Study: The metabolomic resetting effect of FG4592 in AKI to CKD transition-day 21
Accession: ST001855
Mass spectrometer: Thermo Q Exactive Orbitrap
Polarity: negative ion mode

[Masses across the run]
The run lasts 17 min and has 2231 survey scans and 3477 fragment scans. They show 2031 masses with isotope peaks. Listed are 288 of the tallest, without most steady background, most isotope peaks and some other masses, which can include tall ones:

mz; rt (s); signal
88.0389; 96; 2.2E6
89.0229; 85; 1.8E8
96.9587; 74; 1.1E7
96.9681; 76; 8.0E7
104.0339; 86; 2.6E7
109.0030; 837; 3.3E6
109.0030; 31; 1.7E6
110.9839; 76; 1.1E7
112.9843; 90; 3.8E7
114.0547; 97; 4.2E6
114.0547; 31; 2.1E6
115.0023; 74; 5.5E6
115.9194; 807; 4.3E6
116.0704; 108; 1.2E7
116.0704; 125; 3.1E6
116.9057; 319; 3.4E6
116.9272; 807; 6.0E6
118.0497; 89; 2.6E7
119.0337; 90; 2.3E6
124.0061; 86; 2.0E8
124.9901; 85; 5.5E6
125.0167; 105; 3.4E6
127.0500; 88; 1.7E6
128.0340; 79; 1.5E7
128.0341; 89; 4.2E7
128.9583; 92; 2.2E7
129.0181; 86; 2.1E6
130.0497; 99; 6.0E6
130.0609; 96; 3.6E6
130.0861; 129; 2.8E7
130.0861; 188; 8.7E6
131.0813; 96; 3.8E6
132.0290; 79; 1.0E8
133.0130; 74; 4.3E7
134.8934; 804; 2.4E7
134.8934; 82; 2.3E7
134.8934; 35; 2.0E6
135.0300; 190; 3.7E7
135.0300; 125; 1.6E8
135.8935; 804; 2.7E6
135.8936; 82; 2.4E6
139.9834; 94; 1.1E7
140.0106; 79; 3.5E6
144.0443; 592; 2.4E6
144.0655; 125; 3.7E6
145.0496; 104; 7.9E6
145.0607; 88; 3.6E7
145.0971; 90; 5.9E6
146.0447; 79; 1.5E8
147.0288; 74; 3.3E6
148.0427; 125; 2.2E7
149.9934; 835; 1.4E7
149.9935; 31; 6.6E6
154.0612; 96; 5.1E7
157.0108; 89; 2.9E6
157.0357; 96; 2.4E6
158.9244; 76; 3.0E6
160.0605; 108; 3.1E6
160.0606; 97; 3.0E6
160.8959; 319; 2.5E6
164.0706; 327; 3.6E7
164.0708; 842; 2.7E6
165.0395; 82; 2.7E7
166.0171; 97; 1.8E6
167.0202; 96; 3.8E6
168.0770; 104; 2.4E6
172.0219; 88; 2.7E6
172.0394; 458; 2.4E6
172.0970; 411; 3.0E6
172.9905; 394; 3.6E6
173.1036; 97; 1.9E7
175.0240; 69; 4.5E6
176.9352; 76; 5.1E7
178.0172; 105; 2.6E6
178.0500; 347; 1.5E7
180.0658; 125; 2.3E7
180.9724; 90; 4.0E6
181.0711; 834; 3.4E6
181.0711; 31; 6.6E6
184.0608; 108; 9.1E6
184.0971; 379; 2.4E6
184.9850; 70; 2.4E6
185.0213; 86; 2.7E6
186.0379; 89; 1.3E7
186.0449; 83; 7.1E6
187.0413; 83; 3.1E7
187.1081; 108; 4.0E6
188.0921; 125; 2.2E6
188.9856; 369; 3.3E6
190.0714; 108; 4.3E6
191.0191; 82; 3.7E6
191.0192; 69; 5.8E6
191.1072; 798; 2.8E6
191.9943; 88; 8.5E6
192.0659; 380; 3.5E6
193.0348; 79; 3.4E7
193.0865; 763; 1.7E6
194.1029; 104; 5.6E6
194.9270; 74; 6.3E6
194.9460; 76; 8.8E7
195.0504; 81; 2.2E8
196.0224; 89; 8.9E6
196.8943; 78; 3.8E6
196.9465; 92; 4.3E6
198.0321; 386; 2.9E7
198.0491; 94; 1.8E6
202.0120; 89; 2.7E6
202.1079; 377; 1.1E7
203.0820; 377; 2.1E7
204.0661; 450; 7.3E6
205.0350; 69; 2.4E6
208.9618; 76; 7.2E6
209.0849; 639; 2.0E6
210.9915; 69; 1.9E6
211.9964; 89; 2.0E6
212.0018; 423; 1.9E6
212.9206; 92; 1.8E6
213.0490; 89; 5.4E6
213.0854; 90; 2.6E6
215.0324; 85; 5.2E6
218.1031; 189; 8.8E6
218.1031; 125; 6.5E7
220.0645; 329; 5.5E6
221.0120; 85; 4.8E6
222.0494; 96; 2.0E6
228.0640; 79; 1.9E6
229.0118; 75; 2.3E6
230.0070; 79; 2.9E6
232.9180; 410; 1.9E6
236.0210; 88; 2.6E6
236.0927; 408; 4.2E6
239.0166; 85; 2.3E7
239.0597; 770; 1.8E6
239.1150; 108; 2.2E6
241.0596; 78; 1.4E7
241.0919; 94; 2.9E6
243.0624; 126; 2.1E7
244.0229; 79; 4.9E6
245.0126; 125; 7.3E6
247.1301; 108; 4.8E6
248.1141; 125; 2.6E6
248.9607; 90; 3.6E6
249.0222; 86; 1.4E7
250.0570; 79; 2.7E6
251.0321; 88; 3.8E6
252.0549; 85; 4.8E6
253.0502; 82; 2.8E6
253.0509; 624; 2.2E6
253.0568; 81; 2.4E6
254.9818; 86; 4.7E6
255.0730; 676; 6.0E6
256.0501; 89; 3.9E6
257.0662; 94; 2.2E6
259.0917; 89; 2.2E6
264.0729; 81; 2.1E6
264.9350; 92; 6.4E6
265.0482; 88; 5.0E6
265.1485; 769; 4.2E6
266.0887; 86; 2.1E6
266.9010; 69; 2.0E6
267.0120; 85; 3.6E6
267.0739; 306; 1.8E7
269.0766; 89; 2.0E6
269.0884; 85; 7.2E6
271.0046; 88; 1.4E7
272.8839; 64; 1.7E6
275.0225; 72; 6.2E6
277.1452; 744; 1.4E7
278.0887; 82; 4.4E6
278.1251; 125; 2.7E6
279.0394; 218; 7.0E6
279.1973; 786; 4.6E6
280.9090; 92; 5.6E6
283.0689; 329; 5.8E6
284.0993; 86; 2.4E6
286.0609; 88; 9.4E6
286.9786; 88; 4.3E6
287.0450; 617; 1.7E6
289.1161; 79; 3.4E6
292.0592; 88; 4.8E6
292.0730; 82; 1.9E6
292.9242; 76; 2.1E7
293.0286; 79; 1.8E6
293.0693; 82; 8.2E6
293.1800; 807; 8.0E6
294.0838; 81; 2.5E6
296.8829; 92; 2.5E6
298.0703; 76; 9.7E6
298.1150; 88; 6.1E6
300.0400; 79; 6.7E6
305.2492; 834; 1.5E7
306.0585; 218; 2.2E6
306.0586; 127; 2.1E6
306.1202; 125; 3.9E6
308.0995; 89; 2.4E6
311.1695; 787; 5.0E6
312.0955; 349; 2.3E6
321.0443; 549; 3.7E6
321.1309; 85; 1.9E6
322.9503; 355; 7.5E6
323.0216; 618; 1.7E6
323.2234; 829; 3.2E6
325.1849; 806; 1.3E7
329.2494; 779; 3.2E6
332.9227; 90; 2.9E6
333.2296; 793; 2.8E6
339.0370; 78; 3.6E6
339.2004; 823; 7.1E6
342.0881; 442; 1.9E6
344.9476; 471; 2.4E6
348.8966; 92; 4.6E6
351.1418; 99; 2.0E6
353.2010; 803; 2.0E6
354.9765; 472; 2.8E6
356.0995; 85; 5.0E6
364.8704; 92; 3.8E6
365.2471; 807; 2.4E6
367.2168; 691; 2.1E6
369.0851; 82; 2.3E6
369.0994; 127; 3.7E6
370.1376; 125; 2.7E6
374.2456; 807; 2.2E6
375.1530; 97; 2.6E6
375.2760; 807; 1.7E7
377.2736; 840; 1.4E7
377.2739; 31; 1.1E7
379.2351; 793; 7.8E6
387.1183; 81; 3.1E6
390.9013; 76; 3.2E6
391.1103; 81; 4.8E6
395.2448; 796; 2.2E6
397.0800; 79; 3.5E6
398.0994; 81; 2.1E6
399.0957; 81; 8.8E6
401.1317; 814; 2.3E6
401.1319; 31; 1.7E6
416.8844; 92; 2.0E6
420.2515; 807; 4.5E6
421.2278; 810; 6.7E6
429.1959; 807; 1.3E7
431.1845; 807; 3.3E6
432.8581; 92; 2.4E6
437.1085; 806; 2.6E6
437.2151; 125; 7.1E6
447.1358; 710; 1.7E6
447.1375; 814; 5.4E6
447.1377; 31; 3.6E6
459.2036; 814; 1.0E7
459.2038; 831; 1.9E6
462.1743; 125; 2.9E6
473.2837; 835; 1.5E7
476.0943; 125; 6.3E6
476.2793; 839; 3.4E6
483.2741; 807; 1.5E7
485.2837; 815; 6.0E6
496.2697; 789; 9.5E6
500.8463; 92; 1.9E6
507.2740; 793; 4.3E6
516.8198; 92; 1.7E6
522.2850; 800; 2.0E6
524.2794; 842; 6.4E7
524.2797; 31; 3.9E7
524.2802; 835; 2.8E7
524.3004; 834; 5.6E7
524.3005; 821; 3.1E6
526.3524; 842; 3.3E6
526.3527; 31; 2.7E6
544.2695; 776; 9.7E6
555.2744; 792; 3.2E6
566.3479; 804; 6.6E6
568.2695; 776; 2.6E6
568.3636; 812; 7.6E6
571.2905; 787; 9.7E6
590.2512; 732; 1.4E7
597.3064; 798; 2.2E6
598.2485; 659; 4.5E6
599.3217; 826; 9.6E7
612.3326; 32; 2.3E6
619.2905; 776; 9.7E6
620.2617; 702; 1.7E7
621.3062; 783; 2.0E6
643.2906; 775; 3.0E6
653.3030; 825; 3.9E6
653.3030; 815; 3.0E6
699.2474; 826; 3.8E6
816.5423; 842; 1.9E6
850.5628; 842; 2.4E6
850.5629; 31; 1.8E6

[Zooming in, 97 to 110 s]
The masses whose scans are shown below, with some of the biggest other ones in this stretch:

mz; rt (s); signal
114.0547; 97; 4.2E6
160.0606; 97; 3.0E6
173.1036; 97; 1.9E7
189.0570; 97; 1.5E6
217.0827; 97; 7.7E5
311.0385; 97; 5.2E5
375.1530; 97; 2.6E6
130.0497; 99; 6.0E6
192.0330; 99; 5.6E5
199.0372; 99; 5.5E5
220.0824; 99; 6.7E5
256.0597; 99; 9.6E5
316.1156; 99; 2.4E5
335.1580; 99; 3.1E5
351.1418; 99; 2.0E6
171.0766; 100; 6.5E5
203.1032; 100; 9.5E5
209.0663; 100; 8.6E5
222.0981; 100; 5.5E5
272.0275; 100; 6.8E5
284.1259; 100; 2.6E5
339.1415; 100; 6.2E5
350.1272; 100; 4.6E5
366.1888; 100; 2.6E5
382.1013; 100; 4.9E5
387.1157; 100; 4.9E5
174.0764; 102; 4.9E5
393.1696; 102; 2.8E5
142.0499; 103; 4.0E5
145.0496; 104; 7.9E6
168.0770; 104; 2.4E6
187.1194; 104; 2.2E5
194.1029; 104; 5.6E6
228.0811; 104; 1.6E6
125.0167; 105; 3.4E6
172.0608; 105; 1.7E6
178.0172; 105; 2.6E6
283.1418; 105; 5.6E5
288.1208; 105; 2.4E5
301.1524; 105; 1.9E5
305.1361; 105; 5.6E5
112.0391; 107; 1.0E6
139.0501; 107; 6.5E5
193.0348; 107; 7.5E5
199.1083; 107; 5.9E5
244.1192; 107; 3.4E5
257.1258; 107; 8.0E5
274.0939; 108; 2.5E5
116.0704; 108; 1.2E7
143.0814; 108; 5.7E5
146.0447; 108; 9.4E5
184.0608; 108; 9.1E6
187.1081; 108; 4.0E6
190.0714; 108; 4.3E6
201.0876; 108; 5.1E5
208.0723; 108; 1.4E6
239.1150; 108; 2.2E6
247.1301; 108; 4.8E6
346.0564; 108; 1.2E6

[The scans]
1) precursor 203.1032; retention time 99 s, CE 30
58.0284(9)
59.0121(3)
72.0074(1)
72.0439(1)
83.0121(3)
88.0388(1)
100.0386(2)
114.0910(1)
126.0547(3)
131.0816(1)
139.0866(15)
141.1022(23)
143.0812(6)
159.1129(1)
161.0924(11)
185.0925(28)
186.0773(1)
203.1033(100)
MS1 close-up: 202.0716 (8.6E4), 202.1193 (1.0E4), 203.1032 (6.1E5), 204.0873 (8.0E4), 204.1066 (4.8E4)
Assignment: Ion formula C8H15N2O4-; adduct and structure open. (p = 1.00). Likely class: Carboxylic acids and derivatives.
Peak assignments: 58.0284 C2H4NO- | 59.0121 C2H3O2- | 72.0439 C3H6NO- | 83.0121 C4H3O2- | 88.0388 C3H6NO2- | 100.0386 C4H6NO2- | 126.0547 C6H8NO2- loss of C2H7NO2 | 139.0866 C7H11N2O- loss of CH2O2 + H2O | 141.1022 C7H13N2O- loss of CH2O3 | 143.0812 C6H11N2O2- loss of C2H4O2 | 159.1129 C7H15N2O2- loss of CO2 | 161.0924 C6H13N2O3- loss of C2H2O | 185.0925 C8H13N2O3- loss of H2O | 186.0773 C8H12NO4- loss of NH3 | 203.1033 C8H15N2O4- precursor

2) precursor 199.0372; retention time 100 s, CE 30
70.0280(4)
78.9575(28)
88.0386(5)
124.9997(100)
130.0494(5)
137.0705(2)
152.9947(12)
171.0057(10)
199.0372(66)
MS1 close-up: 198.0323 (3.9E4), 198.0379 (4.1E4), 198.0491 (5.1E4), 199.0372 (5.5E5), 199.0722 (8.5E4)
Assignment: Ion formula C5H12O6P-; adduct and structure open. (p = 1.00).
Peak assignments: 78.9575 O3P- | 124.9997 C2H6O4P- loss of C3H6O2 | 152.9947 C3H6O5P- loss of C2H6O | 171.0057 C3H8O6P- loss of C2H4 | 199.0372 C5H12O6P- precursor

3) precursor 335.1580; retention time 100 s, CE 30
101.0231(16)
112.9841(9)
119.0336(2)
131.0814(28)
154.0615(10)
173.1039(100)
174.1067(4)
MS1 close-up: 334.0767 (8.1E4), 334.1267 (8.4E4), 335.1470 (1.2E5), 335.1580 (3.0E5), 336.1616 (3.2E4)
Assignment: Ion C12H23N4O7-, likely [M-H]- of C12H24N4O7; structure open. (p = 0.94).
Peak assignments: 101.0231 C4H5O3- | 131.0814 C5H11N2O2- | 154.0615 C6H8N3O2-
Structure candidates for C12H24N4O7 [M-H]-, most likely first: 9% NC(N)=NCCCC(NCC(=O)C(O)C(O)C(O)CO)C(=O)O | 9% NC(N)=NCCCC(N)C(=O)OCC(=O)C(O)C(O)C(O)CO | 3% N2-Fructopyranosylarginine, N=C(N)NCCCC(NCC1(O)OCC(O)C(O)C1O)C(=O)O | 79% something else

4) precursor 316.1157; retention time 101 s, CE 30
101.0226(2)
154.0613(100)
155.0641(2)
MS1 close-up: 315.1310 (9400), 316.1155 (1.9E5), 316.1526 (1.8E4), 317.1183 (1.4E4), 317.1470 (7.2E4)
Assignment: Tentative formulas, best first: C10H23NO8P-, score 0.70. Losses from the precursor: C6H10O5 to 154.0613.

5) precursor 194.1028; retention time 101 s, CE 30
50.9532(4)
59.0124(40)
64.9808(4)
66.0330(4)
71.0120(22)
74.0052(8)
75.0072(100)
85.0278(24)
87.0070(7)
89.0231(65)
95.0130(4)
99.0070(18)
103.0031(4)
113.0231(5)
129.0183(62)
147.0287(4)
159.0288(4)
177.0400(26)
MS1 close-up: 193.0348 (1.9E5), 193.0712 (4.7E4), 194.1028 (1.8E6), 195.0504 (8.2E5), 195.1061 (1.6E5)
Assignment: Ion formula C7H16NO5-; adduct and structure open. (p = 0.93).
Peak assignments: 59.0124 C2H3O2- | 66.0330 C4H4N- | 71.0120 C3H3O2- | 75.0072 C2H3O3- | 85.0278 C4H5O2- | 87.0070 C3H3O3- | 89.0231 C3H5O3- | 95.0130 C5H3O2- | 99.0070 C4H3O3- | 103.0031 C3H3O4- | 113.0231 C5H5O3-
Structure candidates for C7H17NO5 [M-H]-, most likely first: 15% meglumine, CNCC(O)C(O)C(O)C(O)CO | 4% 6-aminoheptane-1,2,3,4,5-pentol, CC(N)C(O)C(O)C(O)C(O)CO | 81% something else

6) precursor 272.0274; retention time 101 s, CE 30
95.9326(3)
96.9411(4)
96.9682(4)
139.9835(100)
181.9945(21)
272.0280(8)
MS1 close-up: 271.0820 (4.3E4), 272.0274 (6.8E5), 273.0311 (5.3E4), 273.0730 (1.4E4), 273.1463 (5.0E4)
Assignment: Likely inorganic or metal-containing ion. (p = 0.80)

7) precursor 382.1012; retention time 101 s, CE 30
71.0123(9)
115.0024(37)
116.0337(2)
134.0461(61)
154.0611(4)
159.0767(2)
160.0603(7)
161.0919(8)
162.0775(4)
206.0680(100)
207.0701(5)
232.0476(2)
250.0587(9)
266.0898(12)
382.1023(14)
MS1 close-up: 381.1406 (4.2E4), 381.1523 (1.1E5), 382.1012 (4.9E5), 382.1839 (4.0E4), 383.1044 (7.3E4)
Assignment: Level 2: S-N6-succinyladenosine | C14H17N5O8 | [M-H]- | O=C(O)CC(Nc1ncnc2c1ncn2C1OC(CO)C(O)C1O)C(=O)O.
Peak assignments: 71.0123 C3H3O2- | 115.0024 C4H3O4- (*C(CC(=O)O)C(=O)O) | 162.0775 C7H8N5-

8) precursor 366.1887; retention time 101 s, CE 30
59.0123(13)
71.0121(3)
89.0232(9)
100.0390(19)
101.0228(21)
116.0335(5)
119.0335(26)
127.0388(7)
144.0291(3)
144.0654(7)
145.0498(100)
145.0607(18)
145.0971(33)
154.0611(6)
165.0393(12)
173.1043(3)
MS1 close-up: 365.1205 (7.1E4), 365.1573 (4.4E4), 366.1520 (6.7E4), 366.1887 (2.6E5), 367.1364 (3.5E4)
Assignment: By mass alone: 89.0232 C3H5O3-, 59.0123 C2H3O2-.

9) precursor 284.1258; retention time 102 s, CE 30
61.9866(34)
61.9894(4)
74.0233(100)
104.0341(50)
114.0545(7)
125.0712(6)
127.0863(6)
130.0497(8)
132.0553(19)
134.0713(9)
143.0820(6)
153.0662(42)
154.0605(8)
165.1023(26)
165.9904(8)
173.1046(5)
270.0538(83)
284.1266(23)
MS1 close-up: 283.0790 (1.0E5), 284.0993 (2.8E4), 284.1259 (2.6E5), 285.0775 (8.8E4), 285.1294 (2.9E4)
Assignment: By mass alone: 104.0341 C3H6NO3-, 74.0233 C2H4NO2-. Commonly read as 74.0233 (glycinate), though other structures fit.

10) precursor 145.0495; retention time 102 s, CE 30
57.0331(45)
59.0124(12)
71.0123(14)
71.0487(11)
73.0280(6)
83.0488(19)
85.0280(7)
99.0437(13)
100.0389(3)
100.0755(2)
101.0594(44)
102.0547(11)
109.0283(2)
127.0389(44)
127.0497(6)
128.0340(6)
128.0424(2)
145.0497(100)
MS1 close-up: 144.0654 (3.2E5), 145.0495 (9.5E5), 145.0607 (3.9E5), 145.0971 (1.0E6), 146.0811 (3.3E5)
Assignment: Ion formula C6H9O4-; adduct and structure open. (p = 0.90).
Peak assignments: 57.0331 C3H5O- loss of C3H4O3 | 59.0124 C2H3O2- loss of C4H6O2 | 71.0123 C3H3O2- loss of C3H6O2 | 71.0487 C4H7O- loss of C2H2O3 | 73.0280 C3H5O2- loss of C3H4O2 | 83.0488 C5H7O- loss of CH2O3 | 85.0280 C4H5O2- loss of C2H4O2 | 99.0437 C5H7O2- loss of CH2O2 | 101.0594 C5H9O2- loss of CO2 | 109.0283 C6H5O2- loss of 2 H2O | 127.0389 C6H7O3- loss of H2O | 145.0497 C6H9O4- precursor

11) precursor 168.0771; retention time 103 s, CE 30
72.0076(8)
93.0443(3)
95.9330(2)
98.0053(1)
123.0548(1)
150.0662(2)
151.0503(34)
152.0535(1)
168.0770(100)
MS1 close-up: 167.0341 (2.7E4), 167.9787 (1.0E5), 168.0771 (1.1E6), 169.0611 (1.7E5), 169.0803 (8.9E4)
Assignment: Ion formula C7H10N3O2-; adduct and structure open. (p = 1.00).
Peak assignments: 72.0076 C2H2NO2- loss of C5H8N2 | 93.0443 C5H5N2- loss of C2H5NO2 | 123.0548 C6H7N2O- loss of CH3NO | 150.0662 C7H8N3O- loss of H2O | 151.0503 C7H7N2O2- loss of NH3 | 168.0770 C7H10N3O2- precursor

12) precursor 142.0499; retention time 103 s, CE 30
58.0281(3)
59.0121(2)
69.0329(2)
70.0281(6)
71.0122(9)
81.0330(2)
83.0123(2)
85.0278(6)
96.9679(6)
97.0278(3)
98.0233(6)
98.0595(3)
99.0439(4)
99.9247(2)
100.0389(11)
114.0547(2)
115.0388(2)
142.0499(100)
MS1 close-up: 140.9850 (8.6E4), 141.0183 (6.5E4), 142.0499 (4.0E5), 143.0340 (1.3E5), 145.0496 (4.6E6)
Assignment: Ion formula C6H8NO3-; adduct and structure open. Possibly formed in the source. (p = 0.97).
Peak assignments: 58.0281 C2H4NO- loss of C4H4O2 | 59.0121 C2H3O2- loss of C4H5NO | 69.0329 C4H5O- loss of C2H3NO2 | 70.0281 C3H4NO- loss of C3H4O2 | 71.0122 C3H3O2- loss of C3H5NO | 81.0330 C5H5O- loss of CH3NO2 | 83.0123 C4H3O2- loss of C2H5NO | 85.0278 C4H5O2- loss of C2H3NO | 97.0278 C5H5O2- loss of CH3NO | 98.0233 C4H4NO2- loss of C2H4O | 98.0595 C5H8NO- loss of CO2 | 99.0439 C5H7O2- loss of HNCO | 100.0389 C4H6NO2- loss of C2H2O | 114.0547 C5H8NO2- loss of CO | 115.0388 C5H7O3- loss of HCN | 142.0499 C6H8NO3- precursor

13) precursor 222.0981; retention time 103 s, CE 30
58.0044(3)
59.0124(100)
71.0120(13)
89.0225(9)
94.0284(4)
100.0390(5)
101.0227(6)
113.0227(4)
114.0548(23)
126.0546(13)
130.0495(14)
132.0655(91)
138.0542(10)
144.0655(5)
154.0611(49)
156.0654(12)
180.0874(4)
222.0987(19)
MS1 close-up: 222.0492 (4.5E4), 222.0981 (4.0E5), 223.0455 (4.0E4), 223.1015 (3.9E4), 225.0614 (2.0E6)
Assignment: Ion C8H16NO6-, likely [M-H]- of C8H17NO6; structure open. (p = 0.99).
Peak assignments: 59.0124 C2H3O2- | 71.0120 C3H3O2- | 89.0225 C3H5O3- | 94.0284 C5H4NO- | 100.0390 C4H6NO2- | 101.0227 C4H5O3- | 114.0548 C5H8NO2- | 126.0546 C6H8NO2- | 130.0495 C5H8NO3- loss of C3H8O3 | 132.0655 C5H10NO3- loss of C3H6O3 | 138.0542 C7H8NO2- | 144.0655 C6H10NO3- loss of C2H6O3 | 180.0874 C6H14NO5- loss of C2H2O | 222.0987 C8H16NO6- precursor
Structure candidates for C8H17NO6 [M-H]-, most likely first: 15% N-(1,3,4,5,6-pentahydroxyhexan-2-yl)acetamide, CC(=O)NC(CO)C(O)C(O)C(O)CO | 4% O=C(CNCCO)C(O)C(O)C(O)CO (in silico) | 81% something else

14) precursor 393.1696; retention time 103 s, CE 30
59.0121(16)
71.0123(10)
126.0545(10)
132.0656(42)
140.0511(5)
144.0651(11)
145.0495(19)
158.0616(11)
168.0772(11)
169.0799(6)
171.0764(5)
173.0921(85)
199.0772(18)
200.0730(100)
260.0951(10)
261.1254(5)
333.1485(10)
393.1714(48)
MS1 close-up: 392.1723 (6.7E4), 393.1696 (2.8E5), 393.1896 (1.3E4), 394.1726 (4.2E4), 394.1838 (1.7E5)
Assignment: Tentative formulas, best first: C16H29N2O7S-, score 0.23. Losses from the precursor: C2H4O2 to 333.1485. By mass alone: 71.0123 C3H3O2-, 59.0121 C2H3O2-.

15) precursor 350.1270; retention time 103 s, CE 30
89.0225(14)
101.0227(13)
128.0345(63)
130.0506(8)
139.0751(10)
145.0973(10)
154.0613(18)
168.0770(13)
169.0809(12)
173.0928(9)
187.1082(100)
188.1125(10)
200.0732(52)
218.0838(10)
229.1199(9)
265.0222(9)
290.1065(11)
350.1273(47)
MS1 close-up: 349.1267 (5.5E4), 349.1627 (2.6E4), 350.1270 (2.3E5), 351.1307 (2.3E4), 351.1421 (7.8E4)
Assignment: Losses from the precursor: C2H4O2 to 290.1065. By mass alone: 89.0225 C3H5O3-.

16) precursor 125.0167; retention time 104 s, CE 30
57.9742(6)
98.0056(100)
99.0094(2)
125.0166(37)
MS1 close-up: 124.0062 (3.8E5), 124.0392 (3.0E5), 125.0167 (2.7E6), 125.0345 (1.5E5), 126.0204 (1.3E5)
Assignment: Ion formula C5H5N2S-; adduct and structure open. (p = 1.00).
Peak assignments: 57.9742 CNS- loss of C4H5N | 98.0056 C4H4NS- loss of HCN | 125.0166 C5H5N2S- precursor

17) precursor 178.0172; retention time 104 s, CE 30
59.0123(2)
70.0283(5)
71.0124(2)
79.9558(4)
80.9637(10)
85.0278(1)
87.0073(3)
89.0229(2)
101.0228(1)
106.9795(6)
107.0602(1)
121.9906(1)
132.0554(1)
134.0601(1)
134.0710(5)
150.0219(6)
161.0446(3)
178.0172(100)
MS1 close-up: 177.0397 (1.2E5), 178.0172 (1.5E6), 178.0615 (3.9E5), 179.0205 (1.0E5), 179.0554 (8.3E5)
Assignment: Ion C5H8NO4S-, likely [M-H]- of C5H9NO4S; structure open. (p = 0.99). Likely class: Organic sulfonic acids and derivatives.
Peak assignments: 59.0123 C2H3O2- | 70.0283 C3H4NO- | 71.0124 C3H3O2- | 80.9637 HO3S- loss of C5H7NO | 85.0278 C4H5O2- loss of CH3NO2S | 87.0073 C3H3O3- loss of C2H5NOS | 89.0229 C3H5O3- loss of C2H3NOS | 101.0228 C4H5O3- loss of CH3NOS | 106.9795 C2H3O3S- loss of C3H5NO | 121.9906 C2H4NO3S- loss of C3H4O | 150.0219 C4H8NO3S- loss of CO | 178.0172 C5H8NO4S- precursor
Structure candidates for C5H9NO4S [M-H]-, most likely first: 7% O=CC=CNCCS(=O)(=O)O (in silico) | 5% 2-(prop-2-enoylamino)ethanesulfonic acid, C=CC(=O)NCCS(=O)(=O)O | 5% 1-(prop-2-enoylamino)ethanesulfonic acid, C=CC(=O)NC(C)S(=O)(=O)O | 4% C=CN(C=O)CCS(=O)(=O)O (in silico) | 79% something else

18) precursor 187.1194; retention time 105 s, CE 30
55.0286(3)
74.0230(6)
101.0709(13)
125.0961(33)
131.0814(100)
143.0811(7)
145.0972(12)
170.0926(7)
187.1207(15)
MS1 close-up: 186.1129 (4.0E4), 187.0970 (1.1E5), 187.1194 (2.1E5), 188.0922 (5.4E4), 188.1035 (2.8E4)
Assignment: Likely Targinine, CNC(=N)NCCCC(N)C(=O)O (C7H16N4O2, [M-H]-). (p = 0.81).
Peak assignments: 74.0230 C2H4NO2- glycinate | 101.0709 C4H9N2O- loss of C3H6N2O | 131.0814 C5H11N2O2- (*NCCCC(N)C(=O)O) | 143.0811 C6H11N2O2- loss of CH4N2 | 145.0972 C6H13N2O2- loss of CH2N2 | 170.0926 C7H12N3O2- loss of NH3
Structure candidates for C7H16N4O2 [M-H]-, most likely first: 81% Targinine, CNC(=N)NCCCC(N)C(=O)O | 19% something else

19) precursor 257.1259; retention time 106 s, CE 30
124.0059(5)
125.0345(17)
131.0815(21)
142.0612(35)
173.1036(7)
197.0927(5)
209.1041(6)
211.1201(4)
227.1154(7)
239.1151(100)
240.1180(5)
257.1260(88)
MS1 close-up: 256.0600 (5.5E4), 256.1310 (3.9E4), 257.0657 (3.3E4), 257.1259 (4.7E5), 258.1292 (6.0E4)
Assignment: Tentative formulas, best first: C7H21N4O4S-, score 0.27; C8H22N2O5P-, score 0.17; C10H17N4O4-, score 0.13. Losses from the precursor: H2O to 239.1151.

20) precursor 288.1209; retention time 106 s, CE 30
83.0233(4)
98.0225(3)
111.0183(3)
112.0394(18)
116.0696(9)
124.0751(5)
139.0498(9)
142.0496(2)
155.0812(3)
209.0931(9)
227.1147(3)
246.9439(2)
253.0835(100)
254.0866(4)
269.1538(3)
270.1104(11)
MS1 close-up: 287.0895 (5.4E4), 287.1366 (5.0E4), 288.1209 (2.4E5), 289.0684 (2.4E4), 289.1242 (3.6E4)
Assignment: Ion formula C11H18N3O6-; adduct and structure open.

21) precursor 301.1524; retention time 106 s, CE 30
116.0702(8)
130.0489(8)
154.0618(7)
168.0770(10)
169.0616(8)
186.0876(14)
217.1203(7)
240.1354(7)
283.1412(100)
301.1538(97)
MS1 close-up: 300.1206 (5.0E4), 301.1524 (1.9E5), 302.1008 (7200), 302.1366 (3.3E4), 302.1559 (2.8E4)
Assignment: Tentative formulas, best first: C10H26N2O6P-, score 0.28; C12H21N4O5-, score 0.18. Losses from the precursor: H2O to 283.1412. By mass alone: 116.0702 C5H10NO2-.

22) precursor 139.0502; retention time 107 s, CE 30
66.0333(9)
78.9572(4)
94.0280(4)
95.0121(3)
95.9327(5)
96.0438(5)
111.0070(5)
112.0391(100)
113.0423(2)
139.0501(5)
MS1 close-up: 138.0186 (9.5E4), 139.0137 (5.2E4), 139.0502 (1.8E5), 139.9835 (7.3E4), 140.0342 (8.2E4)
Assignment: Ion C6H7N2O2-, likely [M-H]- of C6H8N2O2; structure open. (p = 0.86).
Peak assignments: 66.0333 C4H4N- loss of C2H3NO2 | 96.0438 C5H6NO- loss of HNCO | 112.0391 C5H6NO2- loss of HCN | 139.0501 C6H7N2O2- precursor

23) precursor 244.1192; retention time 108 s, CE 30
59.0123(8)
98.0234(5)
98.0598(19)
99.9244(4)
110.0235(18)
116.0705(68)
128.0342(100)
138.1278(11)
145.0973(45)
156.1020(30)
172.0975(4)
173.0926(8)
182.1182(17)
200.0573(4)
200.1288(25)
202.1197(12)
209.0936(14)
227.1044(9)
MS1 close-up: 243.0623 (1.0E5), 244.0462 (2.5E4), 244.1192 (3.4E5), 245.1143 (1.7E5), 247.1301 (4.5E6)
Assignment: Losses from the precursor: CO2 to 200.1288, C6H10O4 to 98.0598. By mass alone: 138.1278 C9H16N-, 116.0705 C5H10NO2-, 59.0123 C2H3O2-.

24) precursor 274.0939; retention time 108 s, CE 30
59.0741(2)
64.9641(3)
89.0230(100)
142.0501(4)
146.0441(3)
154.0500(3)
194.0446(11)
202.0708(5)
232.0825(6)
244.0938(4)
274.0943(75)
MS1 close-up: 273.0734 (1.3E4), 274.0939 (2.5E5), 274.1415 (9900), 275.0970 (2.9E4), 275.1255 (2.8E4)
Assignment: Tentative formulas, best first: C11H16NO7-, score 0.25. By mass alone: 89.0230 C3H5O3-. Commonly read as 89.0230 (lactate), though other structures fit.

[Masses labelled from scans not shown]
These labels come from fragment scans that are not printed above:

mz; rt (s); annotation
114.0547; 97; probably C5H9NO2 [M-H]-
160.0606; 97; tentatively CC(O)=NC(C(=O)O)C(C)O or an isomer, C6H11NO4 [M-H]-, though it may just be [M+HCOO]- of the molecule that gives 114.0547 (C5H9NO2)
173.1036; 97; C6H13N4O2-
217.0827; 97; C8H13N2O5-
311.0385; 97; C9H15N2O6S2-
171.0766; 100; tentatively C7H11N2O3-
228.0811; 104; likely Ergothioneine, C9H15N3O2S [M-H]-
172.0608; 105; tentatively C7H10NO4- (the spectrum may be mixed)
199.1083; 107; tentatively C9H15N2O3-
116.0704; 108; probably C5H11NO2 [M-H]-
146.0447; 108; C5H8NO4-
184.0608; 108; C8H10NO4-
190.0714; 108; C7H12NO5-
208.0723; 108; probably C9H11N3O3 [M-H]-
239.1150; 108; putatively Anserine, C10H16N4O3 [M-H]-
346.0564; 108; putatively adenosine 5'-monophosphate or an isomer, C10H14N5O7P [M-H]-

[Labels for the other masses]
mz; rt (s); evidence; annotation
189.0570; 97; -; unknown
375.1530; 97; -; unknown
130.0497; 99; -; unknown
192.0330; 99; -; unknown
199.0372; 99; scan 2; C5H12O6P-
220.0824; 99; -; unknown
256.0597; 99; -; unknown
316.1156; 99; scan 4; unknown
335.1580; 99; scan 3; probably C12H24N4O7 [M-H]-
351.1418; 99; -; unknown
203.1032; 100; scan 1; C8H15N2O4-
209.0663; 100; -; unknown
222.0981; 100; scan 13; probably C8H17NO6 [M-H]-
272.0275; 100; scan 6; probably an inorganic or metal-containing ion
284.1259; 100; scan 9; unknown
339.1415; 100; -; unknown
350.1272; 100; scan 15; unknown
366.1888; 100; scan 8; unknown
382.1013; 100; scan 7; putatively S-N6-succinyladenosine, C14H17N5O8 [M-H]-
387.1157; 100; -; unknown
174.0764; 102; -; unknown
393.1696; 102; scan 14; unknown
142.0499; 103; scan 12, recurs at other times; probably C6H8NO3- (perhaps background, or a peak's tail)
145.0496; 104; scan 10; C6H9O4-
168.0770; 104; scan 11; C7H10N3O2-
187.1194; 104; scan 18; likely Targinine, C7H16N4O2 [M-H]-
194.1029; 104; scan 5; C7H16NO5-
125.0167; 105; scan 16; C5H5N2S-
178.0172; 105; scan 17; probably C5H9NO4S [M-H]-
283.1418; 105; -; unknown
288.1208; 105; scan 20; probably C11H18N3O6-
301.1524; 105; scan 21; unknown
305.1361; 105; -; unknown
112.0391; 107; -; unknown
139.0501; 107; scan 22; probably C6H8N2O2 [M-H]-
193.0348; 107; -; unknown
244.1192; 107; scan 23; unknown
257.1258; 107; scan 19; unknown
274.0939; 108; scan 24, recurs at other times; unknown (perhaps background, or a peak's tail)
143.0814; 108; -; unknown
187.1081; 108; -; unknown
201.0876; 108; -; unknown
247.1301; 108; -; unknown